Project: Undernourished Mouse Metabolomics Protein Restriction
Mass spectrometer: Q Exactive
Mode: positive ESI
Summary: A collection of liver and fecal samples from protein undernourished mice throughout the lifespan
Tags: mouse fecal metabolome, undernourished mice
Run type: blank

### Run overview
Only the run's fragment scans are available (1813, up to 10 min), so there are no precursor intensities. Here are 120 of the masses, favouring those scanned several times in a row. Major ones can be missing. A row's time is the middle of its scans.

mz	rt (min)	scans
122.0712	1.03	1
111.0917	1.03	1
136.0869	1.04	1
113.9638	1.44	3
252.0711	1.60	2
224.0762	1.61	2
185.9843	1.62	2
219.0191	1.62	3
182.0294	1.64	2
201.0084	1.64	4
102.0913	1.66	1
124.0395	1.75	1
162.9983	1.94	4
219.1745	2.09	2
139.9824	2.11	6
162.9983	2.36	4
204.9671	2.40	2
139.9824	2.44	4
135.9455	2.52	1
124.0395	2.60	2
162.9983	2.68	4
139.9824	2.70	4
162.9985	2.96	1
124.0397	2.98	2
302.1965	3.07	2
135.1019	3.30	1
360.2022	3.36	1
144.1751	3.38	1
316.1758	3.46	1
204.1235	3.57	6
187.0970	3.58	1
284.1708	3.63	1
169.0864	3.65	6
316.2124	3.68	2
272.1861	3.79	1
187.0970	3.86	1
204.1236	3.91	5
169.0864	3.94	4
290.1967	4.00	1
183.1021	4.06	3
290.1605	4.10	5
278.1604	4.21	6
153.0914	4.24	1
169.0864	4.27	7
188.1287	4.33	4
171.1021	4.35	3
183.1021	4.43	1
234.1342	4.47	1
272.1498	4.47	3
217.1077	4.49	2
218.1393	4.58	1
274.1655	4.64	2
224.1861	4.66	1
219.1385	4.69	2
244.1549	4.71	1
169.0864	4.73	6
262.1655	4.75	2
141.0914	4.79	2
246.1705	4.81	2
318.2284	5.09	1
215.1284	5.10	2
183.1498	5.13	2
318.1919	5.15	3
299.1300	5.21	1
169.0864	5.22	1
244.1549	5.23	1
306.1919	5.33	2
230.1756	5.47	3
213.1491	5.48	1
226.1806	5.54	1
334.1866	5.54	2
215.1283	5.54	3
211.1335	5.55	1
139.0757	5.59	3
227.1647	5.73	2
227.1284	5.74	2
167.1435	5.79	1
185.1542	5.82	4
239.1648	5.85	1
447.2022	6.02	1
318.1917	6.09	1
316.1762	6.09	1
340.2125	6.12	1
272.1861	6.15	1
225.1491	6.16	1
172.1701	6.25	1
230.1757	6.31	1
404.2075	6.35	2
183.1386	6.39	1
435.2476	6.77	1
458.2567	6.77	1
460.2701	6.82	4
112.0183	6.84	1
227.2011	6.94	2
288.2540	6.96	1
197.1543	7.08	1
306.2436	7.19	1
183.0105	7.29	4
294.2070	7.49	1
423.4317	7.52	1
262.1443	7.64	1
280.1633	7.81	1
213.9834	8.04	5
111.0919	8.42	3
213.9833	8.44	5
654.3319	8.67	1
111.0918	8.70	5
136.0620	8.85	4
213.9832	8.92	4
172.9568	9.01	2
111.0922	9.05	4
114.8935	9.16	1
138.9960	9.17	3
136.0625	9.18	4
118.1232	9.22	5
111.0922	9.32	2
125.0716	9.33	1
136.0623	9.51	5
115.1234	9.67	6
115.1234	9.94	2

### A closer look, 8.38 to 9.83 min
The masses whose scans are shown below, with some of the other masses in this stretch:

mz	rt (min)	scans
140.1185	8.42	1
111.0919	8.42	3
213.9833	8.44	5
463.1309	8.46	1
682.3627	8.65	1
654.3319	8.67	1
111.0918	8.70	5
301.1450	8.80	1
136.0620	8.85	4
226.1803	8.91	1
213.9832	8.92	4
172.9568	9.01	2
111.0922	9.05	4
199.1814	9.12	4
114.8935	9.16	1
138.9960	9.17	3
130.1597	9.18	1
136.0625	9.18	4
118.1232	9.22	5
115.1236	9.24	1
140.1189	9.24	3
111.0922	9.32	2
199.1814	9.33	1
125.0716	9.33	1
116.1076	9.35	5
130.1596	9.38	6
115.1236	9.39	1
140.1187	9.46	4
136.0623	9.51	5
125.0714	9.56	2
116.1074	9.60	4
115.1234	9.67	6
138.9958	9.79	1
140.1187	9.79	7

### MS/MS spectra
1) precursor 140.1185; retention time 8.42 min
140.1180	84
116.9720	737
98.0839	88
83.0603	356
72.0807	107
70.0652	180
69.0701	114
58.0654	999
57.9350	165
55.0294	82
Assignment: Ion C7H14N3+, likely [M+H]+ of C7H13N3; structure open.
Peak assignments:
- 140.1180 C7H14N3+ (precursor)
- 83.0603 C4H7N2+ (loss of C3H7N)
- 72.0807 C4H10N+ (loss of C3H4N2)
- 70.0652 C4H8N+ (loss of C3H6N2)
- 69.0701 C5H9+ (loss of C2H5N3)
- 58.0654 C3H8N+ (loss of C4H6N2)
- 55.0294 C2H3N2+ (loss of C5H11N)
Candidates for C7H13N3 [M+H]+, with the chance of each:
- Triazabicyclodecene, C1CN=C2NCCCN2C1, p=0.23
- other, p=0.77

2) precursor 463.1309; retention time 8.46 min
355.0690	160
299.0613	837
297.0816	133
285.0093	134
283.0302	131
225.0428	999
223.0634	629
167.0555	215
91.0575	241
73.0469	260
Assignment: Reads as siloxane background ion.

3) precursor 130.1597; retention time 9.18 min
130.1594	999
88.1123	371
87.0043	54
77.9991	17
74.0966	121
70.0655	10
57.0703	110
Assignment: Ion formula C8H20N+; adduct and structure open.
Peak assignments:
- 130.1594 C8H20N+ (precursor)
- 88.1123 C5H14N+ (loss of C3H6)
- 74.0966 C4H12N+ (loss of C4H8)
- 57.0703 C4H9+ (loss of C4H11N)

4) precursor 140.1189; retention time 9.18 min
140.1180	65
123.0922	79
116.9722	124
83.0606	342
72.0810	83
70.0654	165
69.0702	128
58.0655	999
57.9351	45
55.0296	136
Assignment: Ion C7H14N3+, likely [M+H]+ of C7H13N3; structure open.
Peak assignments:
- 140.1180 C7H14N3+ (precursor)
- 123.0922 C7H11N2+ (loss of NH3)
- 83.0606 C4H7N2+ (loss of C3H7N)
- 72.0810 C4H10N+ (loss of C3H4N2)
- 70.0654 C4H8N+ (loss of C3H6N2)
- 69.0702 C5H9+ (loss of C2H5N3)
- 58.0655 C3H8N+ (loss of C4H6N2)
- 55.0296 C2H3N2+ (loss of C5H11N)
Candidates for C7H13N3 [M+H]+, with the chance of each:
- Triazabicyclodecene, C1CN=C2NCCCN2C1, p=0.23
- other, p=0.77

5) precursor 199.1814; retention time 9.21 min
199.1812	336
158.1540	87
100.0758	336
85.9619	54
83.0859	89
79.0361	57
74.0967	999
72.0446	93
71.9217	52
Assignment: Ion C11H23N2O+, likely [M+H]+ of C11H22N2O; structure open.
Peak assignments:
- 199.1812 C11H23N2O+ (precursor)
- 158.1540 C9H20NO+ (loss of C2H3N)
- 100.0758 C5H10NO+ (loss of C6H13N)
- 83.0859 C6H11+
- 74.0967 C4H12N+
- 72.0446 C3H6NO+
Candidates for C11H22N2O [M+H]+, with the chance of each:
- 3-cyclohexyl-1,1-diethylurea, CCN(CC)C(=O)NC1CCCCC1, p=0.20
- other, p=0.80

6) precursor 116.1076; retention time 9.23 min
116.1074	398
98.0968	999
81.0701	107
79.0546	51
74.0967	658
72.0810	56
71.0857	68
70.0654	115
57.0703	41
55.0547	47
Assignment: Ion formula C6H14NO+; adduct and structure open.
Peak assignments:
- 116.1074 C6H14NO+ (precursor)
- 98.0968 C6H12N+ (loss of H2O)
- 81.0701 C6H9+ (loss of H2O + NH3)
- 74.0967 C4H12N+ (loss of C2H2O)
- 72.0810 C4H10N+ (loss of C2H4O)
- 71.0857 C5H11+ (loss of CH3NO)
- 70.0654 C4H8N+ (loss of C2H6O)
- 57.0703 C4H9+ (loss of C2H5NO)
- 55.0547 C4H7+ (loss of C2H7NO)

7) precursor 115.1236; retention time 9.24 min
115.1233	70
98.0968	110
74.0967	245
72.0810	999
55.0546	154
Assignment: Ion C6H15N2+, likely [M+H]+ of C6H14N2; structure open.
Peak assignments:
- 115.1233 C6H15N2+ (precursor)
- 98.0968 C6H12N+ (loss of NH3)
- 74.0967 C4H12N+ (loss of C2H3N)
- 72.0810 C4H10N+ (loss of C2H5N)
- 55.0546 C4H7+ (loss of C2H8N2)

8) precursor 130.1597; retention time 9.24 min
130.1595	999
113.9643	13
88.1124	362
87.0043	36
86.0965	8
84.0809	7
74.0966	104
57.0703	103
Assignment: Ion formula C8H20N+; adduct and structure open.
Peak assignments:
- 130.1595 C8H20N+ (precursor)
- 88.1124 C5H14N+ (loss of C3H6)
- 74.0966 C4H12N+ (loss of C4H8)
- 57.0703 C4H9+ (loss of C4H11N)

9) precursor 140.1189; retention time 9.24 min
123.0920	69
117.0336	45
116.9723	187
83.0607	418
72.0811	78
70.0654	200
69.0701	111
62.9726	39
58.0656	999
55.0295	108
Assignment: Ion C7H14N3+, likely [M+H]+ of C7H13N3; structure open.
Peak assignments:
- 123.0920 C7H11N2+ (loss of NH3)
- 83.0607 C4H7N2+ (loss of C3H7N)
- 72.0811 C4H10N+ (loss of C3H4N2)
- 70.0654 C4H8N+ (loss of C3H6N2)
- 69.0701 C5H9+ (loss of C2H5N3)
- 58.0656 C3H8N+ (loss of C4H6N2)
- 55.0295 C2H3N2+ (loss of C5H11N)
Candidates for C7H13N3 [M+H]+, with the chance of each:
- Triazabicyclodecene, C1CN=C2NCCCN2C1, p=0.23
- other, p=0.77

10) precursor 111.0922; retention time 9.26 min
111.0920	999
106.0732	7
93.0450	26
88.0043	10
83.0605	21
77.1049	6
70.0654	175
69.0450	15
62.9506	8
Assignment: Ion formula C6H11N2+; adduct and structure open.
Peak assignments:
- 111.0920 C6H11N2+ (precursor)
- 83.0605 C4H7N2+ (loss of C2H4)
- 70.0654 C4H8N+ (loss of C2H3N)
- 69.0450 C3H5N2+ (loss of C3H6)

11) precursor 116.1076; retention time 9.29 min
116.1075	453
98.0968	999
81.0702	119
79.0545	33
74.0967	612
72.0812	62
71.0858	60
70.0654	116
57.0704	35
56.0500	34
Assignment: Ion formula C6H14NO+; adduct and structure open.
Peak assignments:
- 116.1075 C6H14NO+ (precursor)
- 98.0968 C6H12N+ (loss of H2O)
- 81.0702 C6H9+ (loss of H2O + NH3)
- 74.0967 C4H12N+ (loss of C2H2O)
- 72.0812 C4H10N+ (loss of C2H4O)
- 71.0858 C5H11+ (loss of CH3NO)
- 70.0654 C4H8N+ (loss of C2H6O)

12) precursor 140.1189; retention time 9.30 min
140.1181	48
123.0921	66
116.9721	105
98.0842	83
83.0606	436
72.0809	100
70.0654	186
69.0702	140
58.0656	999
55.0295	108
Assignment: Ion C7H14N3+, likely [M+H]+ of C7H13N3; structure open.
Peak assignments:
- 140.1181 C7H14N3+ (precursor)
- 123.0921 C7H11N2+ (loss of NH3)
- 83.0606 C4H7N2+ (loss of C3H7N)
- 72.0809 C4H10N+ (loss of C3H4N2)
- 70.0654 C4H8N+ (loss of C3H6N2)
- 69.0702 C5H9+ (loss of C2H5N3)
- 58.0656 C3H8N+ (loss of C4H6N2)
- 55.0295 C2H3N2+ (loss of C5H11N)
Candidates for C7H13N3 [M+H]+, with the chance of each:
- Triazabicyclodecene, C1CN=C2NCCCN2C1, p=0.23
- other, p=0.77

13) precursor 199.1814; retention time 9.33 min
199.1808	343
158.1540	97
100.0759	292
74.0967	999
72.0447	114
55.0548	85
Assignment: Ion C11H23N2O+, likely [M+H]+ of C11H22N2O; structure open.
Peak assignments:
- 199.1808 C11H23N2O+ (precursor)
- 158.1540 C9H20NO+ (loss of C2H3N)
- 100.0759 C5H10NO+ (loss of C6H13N)
- 74.0967 C4H12N+
- 72.0447 C3H6NO+
- 55.0548 C4H7+
Candidates for C11H22N2O [M+H]+, with the chance of each:
- 3-cyclohexyl-1,1-diethylurea, CCN(CC)C(=O)NC1CCCCC1, p=0.20
- other, p=0.80

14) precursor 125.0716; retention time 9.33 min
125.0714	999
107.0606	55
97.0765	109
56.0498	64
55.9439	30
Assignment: Ion C6H9N2O+, likely [M+H]+ of C6H8N2O; structure open.
Peak assignments:
- 125.0714 C6H9N2O+ (precursor)
- 107.0606 C6H7N2+ (loss of H2O)
- 97.0765 C5H9N2+ (loss of CO)
- 56.0498 C3H6N+ (loss of C3H3NO)
Candidates for C6H8N2O [M+H]+, with the chance of each:
- 2-ethyl-5-methylimidazol-4-one, CCC1=NC(=O)C(C)=N1, p=0.15
- 1-ethenyl-3-methylimidazol-2-one, C=Cn1ccn(C)c1=O, p=0.05
- 4-methyl-2H-1,4-diazepin-3-one, CN1C=CC=NCC1=O, p=0.03
- other, p=0.77

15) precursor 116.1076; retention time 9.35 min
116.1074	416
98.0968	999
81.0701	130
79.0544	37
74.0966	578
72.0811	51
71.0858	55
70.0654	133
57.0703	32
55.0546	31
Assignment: Ion formula C6H14NO+; adduct and structure open.
Peak assignments:
- 116.1074 C6H14NO+ (precursor)
- 98.0968 C6H12N+ (loss of H2O)
- 81.0701 C6H9+ (loss of H2O + NH3)
- 74.0966 C4H12N+ (loss of C2H2O)
- 72.0811 C4H10N+ (loss of C2H4O)
- 71.0858 C5H11+ (loss of CH3NO)
- 70.0654 C4H8N+ (loss of C2H6O)

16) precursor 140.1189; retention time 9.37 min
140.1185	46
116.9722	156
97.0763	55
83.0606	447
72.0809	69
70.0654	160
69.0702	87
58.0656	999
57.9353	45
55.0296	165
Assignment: Ion C7H14N3+, likely [M+H]+ of C7H13N3; structure open.
Peak assignments:
- 140.1185 C7H14N3+ (precursor)
- 97.0763 C5H9N2+ (loss of C2H5N)
- 83.0606 C4H7N2+ (loss of C3H7N)
- 72.0809 C4H10N+ (loss of C3H4N2)
- 70.0654 C4H8N+ (loss of C3H6N2)
- 69.0702 C5H9+ (loss of C2H5N3)
- 58.0656 C3H8N+ (loss of C4H6N2)
- 55.0296 C2H3N2+ (loss of C5H11N)
Candidates for C7H13N3 [M+H]+, with the chance of each:
- Triazabicyclodecene, C1CN=C2NCCCN2C1, p=0.23
- other, p=0.77

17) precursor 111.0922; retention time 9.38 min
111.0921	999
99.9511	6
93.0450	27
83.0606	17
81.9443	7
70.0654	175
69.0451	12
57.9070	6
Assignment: Ion formula C6H11N2+; adduct and structure open.
Peak assignments:
- 111.0921 C6H11N2+ (precursor)
- 83.0606 C4H7N2+ (loss of C2H4)
- 70.0654 C4H8N+ (loss of C2H3N)
- 69.0451 C3H5N2+ (loss of C3H6)

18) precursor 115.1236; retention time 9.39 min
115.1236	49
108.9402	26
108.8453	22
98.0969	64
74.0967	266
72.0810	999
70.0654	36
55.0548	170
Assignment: Ion C6H15N2+, likely [M+H]+ of C6H14N2; structure open.
Peak assignments:
- 115.1236 C6H15N2+ (precursor)
- 98.0969 C6H12N+ (loss of NH3)
- 74.0967 C4H12N+ (loss of C2H3N)
- 72.0810 C4H10N+ (loss of C2H5N)
- 55.0548 C4H7+ (loss of C2H8N2)

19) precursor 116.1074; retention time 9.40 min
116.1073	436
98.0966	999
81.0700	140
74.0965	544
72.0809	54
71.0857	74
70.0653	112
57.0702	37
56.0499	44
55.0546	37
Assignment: Ion formula C6H14NO+; adduct and structure open.
Peak assignments:
- 116.1073 C6H14NO+ (precursor)
- 98.0966 C6H12N+ (loss of H2O)
- 81.0700 C6H9+ (loss of H2O + NH3)
- 74.0965 C4H12N+ (loss of C2H2O)
- 72.0809 C4H10N+ (loss of C2H4O)
- 71.0857 C5H11+ (loss of CH3NO)
- 70.0653 C4H8N+ (loss of C2H6O)
- 56.0499 C3H6N+ (loss of C3H8O)

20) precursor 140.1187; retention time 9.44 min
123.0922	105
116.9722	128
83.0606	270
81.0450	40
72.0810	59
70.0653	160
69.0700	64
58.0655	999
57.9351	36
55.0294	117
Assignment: Ion C7H14N3+, likely [M+H]+ of C7H13N3; structure open.
Peak assignments:
- 123.0922 C7H11N2+ (loss of NH3)
- 83.0606 C4H7N2+ (loss of C3H7N)
- 72.0810 C4H10N+ (loss of C3H4N2)
- 70.0653 C4H8N+ (loss of C3H6N2)
- 69.0700 C5H9+ (loss of C2H5N3)
- 58.0655 C3H8N+ (loss of C4H6N2)
- 55.0294 C2H3N2+ (loss of C5H11N)
Candidates for C7H13N3 [M+H]+, with the chance of each:
- Triazabicyclodecene, C1CN=C2NCCCN2C1, p=0.23
- other, p=0.77

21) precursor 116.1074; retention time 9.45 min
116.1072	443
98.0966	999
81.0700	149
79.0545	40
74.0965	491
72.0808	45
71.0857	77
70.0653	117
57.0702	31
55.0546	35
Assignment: Ion formula C6H14NO+; adduct and structure open.
Peak assignments:
- 116.1072 C6H14NO+ (precursor)
- 98.0966 C6H12N+ (loss of H2O)
- 81.0700 C6H9+ (loss of H2O + NH3)
- 74.0965 C4H12N+ (loss of C2H2O)
- 72.0808 C4H10N+ (loss of C2H4O)
- 71.0857 C5H11+ (loss of CH3NO)
- 70.0653 C4H8N+ (loss of C2H6O)

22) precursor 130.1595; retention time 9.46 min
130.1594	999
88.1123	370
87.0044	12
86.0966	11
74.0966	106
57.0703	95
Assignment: Ion formula C8H20N+; adduct and structure open. Class: Organonitrogen compounds.
Peak assignments:
- 130.1594 C8H20N+ (precursor)
- 88.1123 C5H14N+ (loss of C3H6)
- 74.0966 C4H12N+ (loss of C4H8)
- 57.0703 C4H9+ (loss of C4H11N)

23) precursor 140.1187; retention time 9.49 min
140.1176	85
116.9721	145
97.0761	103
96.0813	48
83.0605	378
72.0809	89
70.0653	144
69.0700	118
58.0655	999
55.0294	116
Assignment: Ion C7H14N3+, likely [M+H]+ of C7H13N3; structure open.
Peak assignments:
- 140.1176 C7H14N3+ (precursor)
- 97.0761 C5H9N2+ (loss of C2H5N)
- 96.0813 C6H10N+ (loss of CH4N2)
- 83.0605 C4H7N2+ (loss of C3H7N)
- 72.0809 C4H10N+ (loss of C3H4N2)
- 70.0653 C4H8N+ (loss of C3H6N2)
- 69.0700 C5H9+ (loss of C2H5N3)
- 58.0655 C3H8N+ (loss of C4H6N2)
- 55.0294 C2H3N2+ (loss of C5H11N)
Candidates for C7H13N3 [M+H]+, with the chance of each:
- Triazabicyclodecene, C1CN=C2NCCCN2C1, p=0.23
- other, p=0.77

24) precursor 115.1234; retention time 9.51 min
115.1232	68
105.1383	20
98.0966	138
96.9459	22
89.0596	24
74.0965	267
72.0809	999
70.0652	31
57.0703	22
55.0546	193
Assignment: Ion C6H15N2+, likely [M+H]+ of C6H14N2; structure open.
Peak assignments:
- 115.1232 C6H15N2+ (precursor)
- 98.0966 C6H12N+ (loss of NH3)
- 74.0965 C4H12N+ (loss of C2H3N)
- 72.0809 C4H10N+ (loss of C2H5N)
- 55.0546 C4H7+ (loss of C2H8N2)

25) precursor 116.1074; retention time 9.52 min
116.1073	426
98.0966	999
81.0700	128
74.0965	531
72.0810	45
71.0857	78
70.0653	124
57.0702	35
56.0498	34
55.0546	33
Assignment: Ion formula C6H14NO+; adduct and structure open.
Peak assignments:
- 116.1073 C6H14NO+ (precursor)
- 98.0966 C6H12N+ (loss of H2O)
- 81.0700 C6H9+ (loss of H2O + NH3)
- 74.0965 C4H12N+ (loss of C2H2O)
- 72.0810 C4H10N+ (loss of C2H4O)
- 71.0857 C5H11+ (loss of CH3NO)
- 70.0653 C4H8N+ (loss of C2H6O)

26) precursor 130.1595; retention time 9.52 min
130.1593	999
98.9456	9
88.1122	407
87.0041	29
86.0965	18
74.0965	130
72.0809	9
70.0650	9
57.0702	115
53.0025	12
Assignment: Ion formula C8H20N+; adduct and structure open.
Peak assignments:
- 130.1593 C8H20N+ (precursor)
- 88.1122 C5H14N+ (loss of C3H6)
- 86.0965 C5H12N+ (loss of C3H8)
- 74.0965 C4H12N+ (loss of C4H8)
- 57.0702 C4H9+ (loss of C4H11N)

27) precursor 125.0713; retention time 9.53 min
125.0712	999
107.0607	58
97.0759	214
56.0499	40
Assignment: Ion C6H9N2O+, likely [M+H]+ of C6H8N2O; structure open.
Peak assignments:
- 125.0712 C6H9N2O+ (precursor)
- 107.0607 C6H7N2+ (loss of H2O)
- 97.0759 C5H9N2+ (loss of CO)
- 56.0499 C3H6N+ (loss of C3H3NO)

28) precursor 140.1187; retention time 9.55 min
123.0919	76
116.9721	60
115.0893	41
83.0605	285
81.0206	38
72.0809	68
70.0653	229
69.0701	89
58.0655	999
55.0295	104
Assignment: Ion C7H14N3+, likely [M+H]+ of C7H13N3; structure open.
Peak assignments:
- 123.0919 C7H11N2+ (loss of NH3)
- 83.0605 C4H7N2+ (loss of C3H7N)
- 72.0809 C4H10N+ (loss of C3H4N2)
- 70.0653 C4H8N+ (loss of C3H6N2)
- 69.0701 C5H9+ (loss of C2H5N3)
- 58.0655 C3H8N+ (loss of C4H6N2)
- 55.0295 C2H3N2+ (loss of C5H11N)
Candidates for C7H13N3 [M+H]+, with the chance of each:
- Triazabicyclodecene, C1CN=C2NCCCN2C1, p=0.23
- other, p=0.77

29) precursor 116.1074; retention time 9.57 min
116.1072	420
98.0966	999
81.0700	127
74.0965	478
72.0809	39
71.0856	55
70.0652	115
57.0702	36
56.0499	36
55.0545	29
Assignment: Ion formula C6H14NO+; adduct and structure open.
Peak assignments:
- 116.1072 C6H14NO+ (precursor)
- 98.0966 C6H12N+ (loss of H2O)
- 81.0700 C6H9+ (loss of H2O + NH3)
- 74.0965 C4H12N+ (loss of C2H2O)
- 71.0856 C5H11+ (loss of CH3NO)
- 70.0652 C4H8N+ (loss of C2H6O)

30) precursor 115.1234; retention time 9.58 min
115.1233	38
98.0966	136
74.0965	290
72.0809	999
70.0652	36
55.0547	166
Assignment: Ion C6H15N2+, likely [M+H]+ of C6H14N2; structure open.
Peak assignments:
- 115.1233 C6H15N2+ (precursor)
- 98.0966 C6H12N+ (loss of NH3)
- 74.0965 C4H12N+ (loss of C2H3N)
- 72.0809 C4H10N+ (loss of C2H5N)
- 55.0547 C4H7+ (loss of C2H8N2)

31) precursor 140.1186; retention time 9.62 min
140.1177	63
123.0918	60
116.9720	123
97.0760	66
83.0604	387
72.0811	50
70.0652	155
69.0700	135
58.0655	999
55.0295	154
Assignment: Ion C7H14N3+, likely [M+H]+ of C7H13N3; structure open.
Peak assignments:
- 140.1177 C7H14N3+ (precursor)
- 123.0918 C7H11N2+ (loss of NH3)
- 97.0760 C5H9N2+ (loss of C2H5N)
- 83.0604 C4H7N2+ (loss of C3H7N)
- 72.0811 C4H10N+ (loss of C3H4N2)
- 70.0652 C4H8N+ (loss of C3H6N2)
- 69.0700 C5H9+ (loss of C2H5N3)
- 58.0655 C3H8N+ (loss of C4H6N2)
- 55.0295 C2H3N2+ (loss of C5H11N)
Candidates for C7H13N3 [M+H]+, with the chance of each:
- Triazabicyclodecene, C1CN=C2NCCCN2C1, p=0.23
- other, p=0.77

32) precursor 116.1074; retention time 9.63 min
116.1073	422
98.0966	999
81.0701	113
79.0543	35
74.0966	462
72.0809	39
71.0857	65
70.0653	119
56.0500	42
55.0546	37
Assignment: Ion formula C6H14NO+; adduct and structure open.
Peak assignments:
- 116.1073 C6H14NO+ (precursor)
- 98.0966 C6H12N+ (loss of H2O)
- 81.0701 C6H9+ (loss of H2O + NH3)
- 74.0966 C4H12N+ (loss of C2H2O)
- 71.0857 C5H11+ (loss of CH3NO)
- 70.0653 C4H8N+ (loss of C2H6O)
- 56.0500 C3H6N+ (loss of C3H8O)

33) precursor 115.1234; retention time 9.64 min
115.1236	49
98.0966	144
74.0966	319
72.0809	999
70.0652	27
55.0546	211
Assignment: Ion formula C6H15N2+; adduct and structure open.
Peak assignments:
- 115.1236 C6H15N2+ (precursor)
- 98.0966 C6H12N+ (loss of NH3)
- 74.0966 C4H12N+ (loss of C2H3N)
- 72.0809 C4H10N+ (loss of C2H5N)
- 55.0546 C4H7+ (loss of C2H8N2)

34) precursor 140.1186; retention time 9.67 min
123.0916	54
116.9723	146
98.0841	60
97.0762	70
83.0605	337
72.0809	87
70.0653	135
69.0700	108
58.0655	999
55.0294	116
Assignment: Ion C7H14N3+, likely [M+H]+ of C7H13N3; structure open.
Peak assignments:
- 123.0916 C7H11N2+ (loss of NH3)
- 97.0762 C5H9N2+ (loss of C2H5N)
- 83.0605 C4H7N2+ (loss of C3H7N)
- 72.0809 C4H10N+ (loss of C3H4N2)
- 70.0653 C4H8N+ (loss of C3H6N2)
- 69.0700 C5H9+ (loss of C2H5N3)
- 58.0655 C3H8N+ (loss of C4H6N2)
- 55.0294 C2H3N2+ (loss of C5H11N)
Candidates for C7H13N3 [M+H]+, with the chance of each:
- Triazabicyclodecene, C1CN=C2NCCCN2C1, p=0.23
- other, p=0.77

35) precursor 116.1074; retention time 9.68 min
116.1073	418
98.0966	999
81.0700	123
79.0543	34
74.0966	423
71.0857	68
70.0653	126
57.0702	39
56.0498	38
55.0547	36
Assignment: Ion formula C6H14NO+; adduct and structure open.
Peak assignments:
- 116.1073 C6H14NO+ (precursor)
- 98.0966 C6H12N+ (loss of H2O)
- 81.0700 C6H9+ (loss of H2O + NH3)
- 74.0966 C4H12N+ (loss of C2H2O)
- 71.0857 C5H11+ (loss of CH3NO)
- 70.0653 C4H8N+ (loss of C2H6O)

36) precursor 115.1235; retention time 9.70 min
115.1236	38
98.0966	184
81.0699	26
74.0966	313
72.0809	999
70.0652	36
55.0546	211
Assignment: Ion formula C6H15N2+; adduct and structure open.
Peak assignments:
- 115.1236 C6H15N2+ (precursor)
- 98.0966 C6H12N+ (loss of NH3)
- 74.0966 C4H12N+ (loss of C2H3N)
- 72.0809 C4H10N+ (loss of C2H5N)
- 55.0546 C4H7+ (loss of C2H8N2)

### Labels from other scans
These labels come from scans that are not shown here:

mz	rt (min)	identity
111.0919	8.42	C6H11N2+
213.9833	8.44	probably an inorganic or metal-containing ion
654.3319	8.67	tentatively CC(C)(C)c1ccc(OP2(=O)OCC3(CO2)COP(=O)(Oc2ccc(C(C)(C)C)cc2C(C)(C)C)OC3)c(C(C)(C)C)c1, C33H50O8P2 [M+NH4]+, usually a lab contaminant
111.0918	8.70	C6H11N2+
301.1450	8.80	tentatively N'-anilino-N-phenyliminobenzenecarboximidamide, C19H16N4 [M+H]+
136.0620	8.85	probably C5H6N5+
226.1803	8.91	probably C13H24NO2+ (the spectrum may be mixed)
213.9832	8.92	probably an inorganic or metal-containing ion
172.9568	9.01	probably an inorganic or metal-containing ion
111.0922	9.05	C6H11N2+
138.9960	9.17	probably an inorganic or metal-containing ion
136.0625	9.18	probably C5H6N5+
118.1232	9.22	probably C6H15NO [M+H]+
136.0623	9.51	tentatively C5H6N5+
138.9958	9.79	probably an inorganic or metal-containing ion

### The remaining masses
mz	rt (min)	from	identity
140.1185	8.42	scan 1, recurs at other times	probably C7H13N3 [M+H]+ (perhaps background, or a peak's tail)
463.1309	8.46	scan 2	probably a siloxane background ion
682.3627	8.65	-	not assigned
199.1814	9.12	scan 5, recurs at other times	probably C11H22N2O [M+H]+ (perhaps background, or a peak's tail)
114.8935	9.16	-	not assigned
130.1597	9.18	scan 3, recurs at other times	C8H20N+ (perhaps background, or a peak's tail)
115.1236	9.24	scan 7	probably C6H14N2 [M+H]+
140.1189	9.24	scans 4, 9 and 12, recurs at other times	probably C7H13N3 [M+H]+ (perhaps background, or a peak's tail)
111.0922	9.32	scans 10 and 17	C6H11N2+
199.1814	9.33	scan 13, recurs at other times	probably C11H22N2O [M+H]+ (perhaps background, or a peak's tail)
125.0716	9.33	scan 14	probably C6H8N2O [M+H]+
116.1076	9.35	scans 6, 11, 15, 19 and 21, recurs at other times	C6H14NO+ (perhaps background, or a peak's tail)
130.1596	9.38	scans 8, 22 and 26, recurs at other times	C8H20N+ (perhaps background, or a peak's tail)
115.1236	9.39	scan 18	probably C6H14N2 [M+H]+
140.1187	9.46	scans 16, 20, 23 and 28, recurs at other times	probably C7H13N3 [M+H]+ (perhaps background, or a peak's tail)
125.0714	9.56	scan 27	probably C6H8N2O [M+H]+
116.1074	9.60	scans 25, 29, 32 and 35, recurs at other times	C6H14NO+ (perhaps background, or a peak's tail)
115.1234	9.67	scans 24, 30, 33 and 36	probably C6H14N2 [M+H]+
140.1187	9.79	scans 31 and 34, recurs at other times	probably C7H13N3 [M+H]+ (perhaps background, or a peak's tail)